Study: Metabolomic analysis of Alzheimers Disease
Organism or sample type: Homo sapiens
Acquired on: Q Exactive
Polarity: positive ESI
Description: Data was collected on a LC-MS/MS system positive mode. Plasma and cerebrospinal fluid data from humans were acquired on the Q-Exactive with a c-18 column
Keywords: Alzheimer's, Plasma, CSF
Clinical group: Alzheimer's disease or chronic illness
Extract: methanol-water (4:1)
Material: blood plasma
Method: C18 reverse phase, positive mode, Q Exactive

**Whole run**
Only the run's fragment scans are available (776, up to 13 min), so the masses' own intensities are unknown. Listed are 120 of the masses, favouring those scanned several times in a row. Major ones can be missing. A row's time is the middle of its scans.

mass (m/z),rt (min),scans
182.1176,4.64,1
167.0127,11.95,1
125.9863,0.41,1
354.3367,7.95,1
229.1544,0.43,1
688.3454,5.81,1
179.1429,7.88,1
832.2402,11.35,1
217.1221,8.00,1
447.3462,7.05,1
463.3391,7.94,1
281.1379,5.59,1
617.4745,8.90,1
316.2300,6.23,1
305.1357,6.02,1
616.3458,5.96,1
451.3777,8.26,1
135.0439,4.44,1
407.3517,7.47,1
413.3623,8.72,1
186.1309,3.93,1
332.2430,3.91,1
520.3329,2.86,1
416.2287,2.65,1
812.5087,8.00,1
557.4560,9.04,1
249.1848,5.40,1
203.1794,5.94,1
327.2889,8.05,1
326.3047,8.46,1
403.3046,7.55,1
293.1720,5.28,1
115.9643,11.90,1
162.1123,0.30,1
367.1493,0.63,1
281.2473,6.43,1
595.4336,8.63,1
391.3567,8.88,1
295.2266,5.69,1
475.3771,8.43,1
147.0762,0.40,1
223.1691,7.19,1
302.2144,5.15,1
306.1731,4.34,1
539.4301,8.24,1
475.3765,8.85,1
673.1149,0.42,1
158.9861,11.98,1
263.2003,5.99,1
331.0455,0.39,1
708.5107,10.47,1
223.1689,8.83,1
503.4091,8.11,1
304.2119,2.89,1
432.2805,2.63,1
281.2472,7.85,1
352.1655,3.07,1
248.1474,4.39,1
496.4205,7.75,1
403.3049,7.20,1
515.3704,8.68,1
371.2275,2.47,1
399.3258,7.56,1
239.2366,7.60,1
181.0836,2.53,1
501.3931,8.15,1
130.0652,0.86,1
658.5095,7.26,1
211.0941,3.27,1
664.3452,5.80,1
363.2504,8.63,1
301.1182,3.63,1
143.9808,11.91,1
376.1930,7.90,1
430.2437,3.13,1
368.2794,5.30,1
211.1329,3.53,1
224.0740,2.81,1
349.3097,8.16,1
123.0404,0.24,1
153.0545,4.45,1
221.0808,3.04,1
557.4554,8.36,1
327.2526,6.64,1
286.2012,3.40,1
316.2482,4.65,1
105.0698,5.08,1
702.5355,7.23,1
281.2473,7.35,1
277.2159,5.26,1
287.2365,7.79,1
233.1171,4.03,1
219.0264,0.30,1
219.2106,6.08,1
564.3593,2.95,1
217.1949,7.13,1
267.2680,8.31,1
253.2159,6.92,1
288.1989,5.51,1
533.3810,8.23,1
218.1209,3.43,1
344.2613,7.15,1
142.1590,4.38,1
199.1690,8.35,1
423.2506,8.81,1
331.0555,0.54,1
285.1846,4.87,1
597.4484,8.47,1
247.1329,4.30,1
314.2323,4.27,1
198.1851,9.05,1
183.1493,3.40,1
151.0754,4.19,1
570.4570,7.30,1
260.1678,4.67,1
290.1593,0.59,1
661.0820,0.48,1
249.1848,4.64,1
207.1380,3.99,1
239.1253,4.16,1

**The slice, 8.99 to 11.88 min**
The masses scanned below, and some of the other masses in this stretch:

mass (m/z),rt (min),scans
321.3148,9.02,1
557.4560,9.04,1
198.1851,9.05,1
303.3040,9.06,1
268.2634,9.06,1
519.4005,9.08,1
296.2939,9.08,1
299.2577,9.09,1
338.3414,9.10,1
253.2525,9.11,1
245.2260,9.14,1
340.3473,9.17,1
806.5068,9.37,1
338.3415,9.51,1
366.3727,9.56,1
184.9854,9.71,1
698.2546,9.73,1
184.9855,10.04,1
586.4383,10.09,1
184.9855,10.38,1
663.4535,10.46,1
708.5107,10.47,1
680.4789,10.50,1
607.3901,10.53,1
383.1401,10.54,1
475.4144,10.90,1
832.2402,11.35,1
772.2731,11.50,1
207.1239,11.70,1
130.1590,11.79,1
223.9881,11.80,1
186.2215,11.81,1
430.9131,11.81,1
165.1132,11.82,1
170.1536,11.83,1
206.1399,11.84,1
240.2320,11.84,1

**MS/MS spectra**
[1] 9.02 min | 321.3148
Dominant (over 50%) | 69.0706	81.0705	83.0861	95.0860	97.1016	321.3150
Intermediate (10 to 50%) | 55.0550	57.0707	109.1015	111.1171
The ion is C22H41O+. Class: Fatty Acyls. May be an in-source fragment.
Peaks: 321.3150 = C22H41O+ (precursor); 111.1171 = C8H15+; 109.1015 = C8H13+; 97.1016 = C7H13+; 95.0860 = C7H11+; 83.0861 = C6H11+; 81.0705 = C6H9+; 69.0706 = C5H9+; 57.0707 = C4H9+; 55.0550 = C4H7+

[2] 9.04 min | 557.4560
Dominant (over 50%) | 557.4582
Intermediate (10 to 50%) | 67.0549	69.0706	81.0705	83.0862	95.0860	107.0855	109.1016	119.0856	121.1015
The ion is C36H61O4+. Class: Fatty Acyls.
Peaks: 557.4582 = C36H61O4+ (precursor); 121.1015 = C9H13+; 119.0856 = C9H11+; 109.1016 = C8H13+; 107.0855 = C8H11+; 95.0860 = C7H11+; 83.0862 = C6H11+; 81.0705 = C6H9+; 69.0706 = C5H9+; 67.0549 = C5H7+

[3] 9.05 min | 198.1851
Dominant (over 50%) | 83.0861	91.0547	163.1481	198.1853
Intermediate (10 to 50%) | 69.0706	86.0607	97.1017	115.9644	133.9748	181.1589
The ion is C12H24NO+. Class: Fatty Acyls.
Ranked candidates for C12H25NO2 [M+H-H2O]+: 3-hydroxydodecanamide, CCCCCCCCCC(O)CC(N)=O (7%); CCCCCCC(O)CCCCC(N)=O (in silico) (3%); none of these (90%)
Peaks: 198.1853 = C12H24NO+ (precursor); 181.1589 = C12H21O+ loss of NH3; 163.1481 = C12H19+ loss of H2O + NH3; 97.1017 = C7H13+ loss of C5H11NO; 91.0547 = C7H7+; 86.0607 = C4H8NO+ loss of C8H16; 83.0861 = C6H11+ loss of C6H13NO; 69.0706 = C5H9+ loss of C7H15NO

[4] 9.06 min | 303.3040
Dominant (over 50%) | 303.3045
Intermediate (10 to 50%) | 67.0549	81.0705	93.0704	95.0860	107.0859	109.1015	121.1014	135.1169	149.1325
The ion is C22H39+. May be an in-source fragment.
Peaks: 303.3045 = C22H39+ (precursor); 149.1325 = C11H17+ loss of C11H22; 135.1169 = C10H15+ loss of C12H24; 121.1014 = C9H13+ loss of C13H26; 109.1015 = C8H13+ loss of C14H26; 107.0859 = C8H11+ loss of C14H28; 95.0860 = C7H11+; 93.0704 = C7H9+; 81.0705 = C6H9+; 67.0549 = C5H7+

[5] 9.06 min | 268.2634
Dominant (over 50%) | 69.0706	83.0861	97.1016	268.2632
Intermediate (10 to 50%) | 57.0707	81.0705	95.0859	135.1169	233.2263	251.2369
The ion is C17H34NO+. Class: Fatty Acyls.
Peaks: 268.2632 = C17H34NO+ (precursor); 251.2369 = C17H31O+ loss of NH3; 233.2263 = C17H29+ loss of H2O + NH3; 135.1169 = C10H15+; 97.1016 = C7H13+ loss of C10H21NO; 95.0859 = C7H11+ loss of C10H23NO; 83.0861 = C6H11+ loss of C11H23NO; 81.0705 = C6H9+ loss of C11H25NO; 69.0706 = C5H9+ loss of C12H25NO; 57.0707 = C4H9+

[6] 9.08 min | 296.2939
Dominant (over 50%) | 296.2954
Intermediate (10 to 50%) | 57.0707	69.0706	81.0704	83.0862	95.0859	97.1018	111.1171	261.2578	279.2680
The ion is C19H38NO+. Class: Fatty Acyls.
Peaks: 296.2954 = C19H38NO+ (precursor); 261.2578 = C19H33+ loss of H2O + NH3; 111.1171 = C8H15+ loss of C11H23NO; 97.1018 = C7H13+ loss of C12H25NO; 95.0859 = C7H11+; 83.0862 = C6H11+; 81.0704 = C6H9+; 69.0706 = C5H9+; 57.0707 = C4H9+

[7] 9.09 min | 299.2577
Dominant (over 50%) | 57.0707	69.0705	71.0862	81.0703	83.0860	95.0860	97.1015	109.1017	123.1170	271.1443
The ion is C18H35O3+.
Peaks: 123.1170 = C9H15+ loss of C9H20O3; 109.1017 = C8H13+ loss of C10H22O3; 97.1015 = C7H13+; 95.0860 = C7H11+; 83.0860 = C6H11+; 81.0703 = C6H9+; 71.0862 = C5H11+; 69.0705 = C5H9+; 57.0707 = C4H9+

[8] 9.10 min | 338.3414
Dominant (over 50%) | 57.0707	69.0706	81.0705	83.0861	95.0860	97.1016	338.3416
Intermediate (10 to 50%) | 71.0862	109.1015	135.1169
The ion is C22H44NO+. Class: Fatty Acyls. May be an in-source fragment.
Peaks: 338.3416 = C22H44NO+ (precursor); 135.1169 = C10H15+; 109.1015 = C8H13+; 97.1016 = C7H13+; 95.0860 = C7H11+; 83.0861 = C6H11+; 81.0705 = C6H9+; 71.0862 = C5H11+; 69.0706 = C5H9+; 57.0707 = C4H9+

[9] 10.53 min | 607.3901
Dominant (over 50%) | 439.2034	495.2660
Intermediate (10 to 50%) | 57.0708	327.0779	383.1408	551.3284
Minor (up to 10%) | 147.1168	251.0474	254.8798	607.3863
Likely formula C38H55O4P ([M+H]+, ion C38H56O4P+). Class: Organic phosphoric acids and derivatives.
Ranked candidates for C38H55O4P [M+H]+: CC(C)(C)c1ccc(OP(=O)(Oc2ccc(C(C)(C)C)cc2C(C)(C)C)Oc2ccc(C(C)(C)C)cc2C(C)(C)C)cc1 (in silico) (15%); (2-tert-butylphenyl) bis(2,4-ditert-butylphenyl) phosphate, CC(C)(C)c1ccc(OP(=O)(Oc2ccccc2C(C)(C)C)Oc2ccc(C(C)(C)C)cc2C(C)(C)C)c(C(C)(C)C)c1 (14%); none of these (71%)
Peaks: 607.3863 = C38H56O4P+ (precursor); 495.2660 = C30H40O4P+ loss of C8H16; 439.2034 = C26H32O4P+ loss of C12H24; 383.1408 = C22H24O4P+; 57.0708 = C4H9+

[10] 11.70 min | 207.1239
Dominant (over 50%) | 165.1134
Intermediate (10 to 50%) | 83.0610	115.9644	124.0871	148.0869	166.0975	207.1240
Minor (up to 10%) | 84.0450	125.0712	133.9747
The ion is C10H15N4O+.
Peaks: 207.1240 = C10H15N4O+ (precursor); 166.0975 = C8H12N3O+ loss of C2H3N; 165.1134 = C8H13N4+ loss of C2H2O; 148.0869 = C8H10N3+ loss of C2H5NO; 124.0871 = C6H10N3+ loss of C4H5NO; 84.0450 = C4H6NO+ loss of C6H9N3; 83.0610 = C4H7N2+ loss of C6H8N2O

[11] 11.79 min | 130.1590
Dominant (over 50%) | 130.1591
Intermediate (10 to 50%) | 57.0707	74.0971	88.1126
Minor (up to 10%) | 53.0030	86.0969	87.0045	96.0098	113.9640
The ion is C8H20N+. Class: Organonitrogen compounds.
Peaks: 130.1591 = C8H20N+ (precursor); 88.1126 = C5H14N+ loss of C3H6; 74.0971 = C4H12N+ loss of C4H8; 57.0707 = C4H9+ loss of C4H11N

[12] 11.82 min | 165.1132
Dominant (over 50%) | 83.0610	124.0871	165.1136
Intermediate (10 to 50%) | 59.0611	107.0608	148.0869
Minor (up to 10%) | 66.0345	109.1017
The ion is C8H13N4+.
Peaks: 165.1136 = C8H13N4+ (precursor); 148.0869 = C8H10N3+ loss of NH3; 124.0871 = C6H10N3+ loss of C2H3N; 107.0608 = C6H7N2+ loss of C2H6N2; 83.0610 = C4H7N2+ loss of C4H6N2; 59.0611 = C2H7N2+ loss of C6H6N2

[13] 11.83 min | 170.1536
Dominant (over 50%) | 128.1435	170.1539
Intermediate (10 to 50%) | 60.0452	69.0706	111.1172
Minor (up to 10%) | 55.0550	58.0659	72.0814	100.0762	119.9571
The ion is C10H20NO+.
Peaks: 170.1539 = C10H20NO+ (precursor); 128.1435 = C8H18N+ loss of C2H2O; 111.1172 = C8H15+ loss of C2H5NO; 69.0706 = C5H9+ loss of C5H11NO; 60.0452 = C2H6NO+ loss of C8H14

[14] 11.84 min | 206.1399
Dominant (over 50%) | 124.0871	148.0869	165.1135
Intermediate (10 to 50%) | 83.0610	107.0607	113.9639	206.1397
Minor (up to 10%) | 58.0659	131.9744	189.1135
The ion is C10H16N5+.
Peaks: 206.1397 = C10H16N5+ (precursor); 189.1135 = C10H13N4+ loss of NH3; 165.1135 = C8H13N4+ loss of C2H3N; 148.0869 = C8H10N3+ loss of C2H6N2; 124.0871 = C6H10N3+ loss of C4H6N2; 107.0607 = C6H7N2+ loss of C4H9N3; 83.0610 = C4H7N2+ loss of C6H9N3; 58.0659 = C3H8N+ loss of C7H8N4

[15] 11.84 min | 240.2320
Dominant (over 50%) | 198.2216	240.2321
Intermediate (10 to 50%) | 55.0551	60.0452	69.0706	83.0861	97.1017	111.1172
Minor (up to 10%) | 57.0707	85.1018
The ion is C15H30NO+.
Peaks: 240.2321 = C15H30NO+ (precursor); 198.2216 = C13H28N+ loss of C2H2O; 111.1172 = C8H15+ loss of C7H15NO; 97.1017 = C7H13+ loss of C8H17NO; 85.1018 = C6H13+ loss of C9H17NO; 83.0861 = C6H11+ loss of C9H19NO; 69.0706 = C5H9+ loss of C10H21NO; 60.0452 = C2H6NO+ loss of C13H24; 57.0707 = C4H9+ loss of C11H21NO; 55.0551 = C4H7+ loss of C11H23NO

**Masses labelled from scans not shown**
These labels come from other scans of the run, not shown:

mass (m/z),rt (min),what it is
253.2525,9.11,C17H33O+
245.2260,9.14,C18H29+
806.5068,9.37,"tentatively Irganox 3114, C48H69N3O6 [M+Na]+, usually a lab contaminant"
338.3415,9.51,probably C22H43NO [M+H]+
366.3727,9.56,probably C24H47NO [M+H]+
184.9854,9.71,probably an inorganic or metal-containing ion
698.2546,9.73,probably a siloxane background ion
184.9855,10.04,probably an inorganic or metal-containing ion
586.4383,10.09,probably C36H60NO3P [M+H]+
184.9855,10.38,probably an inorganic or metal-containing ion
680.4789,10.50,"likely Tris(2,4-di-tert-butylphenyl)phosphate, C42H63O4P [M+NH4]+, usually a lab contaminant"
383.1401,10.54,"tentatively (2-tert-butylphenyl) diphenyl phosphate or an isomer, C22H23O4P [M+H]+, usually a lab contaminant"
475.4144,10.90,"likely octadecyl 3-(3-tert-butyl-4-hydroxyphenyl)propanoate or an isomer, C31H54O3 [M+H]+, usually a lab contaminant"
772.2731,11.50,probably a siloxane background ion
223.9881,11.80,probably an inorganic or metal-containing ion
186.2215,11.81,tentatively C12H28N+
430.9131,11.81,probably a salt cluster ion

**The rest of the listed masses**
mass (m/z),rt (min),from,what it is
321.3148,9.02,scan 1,C22H41O+
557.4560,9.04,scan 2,C36H61O4+
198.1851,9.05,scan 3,C12H24NO+
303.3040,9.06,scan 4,C22H39+
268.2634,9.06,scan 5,C17H34NO+
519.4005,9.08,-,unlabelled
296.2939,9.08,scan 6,C19H38NO+
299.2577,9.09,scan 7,C18H35O3+
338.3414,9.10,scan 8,C22H44NO+
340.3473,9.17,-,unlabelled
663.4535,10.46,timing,"probably [M+H]+ of the molecule that gives 680.4789 (likely Tris(2,4-di-tert-butylphenyl)phosphate), usually a lab contaminant"
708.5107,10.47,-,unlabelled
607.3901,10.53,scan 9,probably C38H55O4P [M+H]+
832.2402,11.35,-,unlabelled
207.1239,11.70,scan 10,C10H15N4O+
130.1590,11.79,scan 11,C8H20N+
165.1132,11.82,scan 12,C8H13N4+
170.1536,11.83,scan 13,C10H20NO+
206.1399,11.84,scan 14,C10H16N5+
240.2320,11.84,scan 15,C15H30NO+

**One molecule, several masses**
- At 10.50 min, 2 masses probably come from one molecule, likely Tris(2,4-di-tert-butylphenyl)phosphate (C42H63O4P), usually a lab contaminant: 680.4789 [M+NH4]+ and 663.4535 [M+H]+.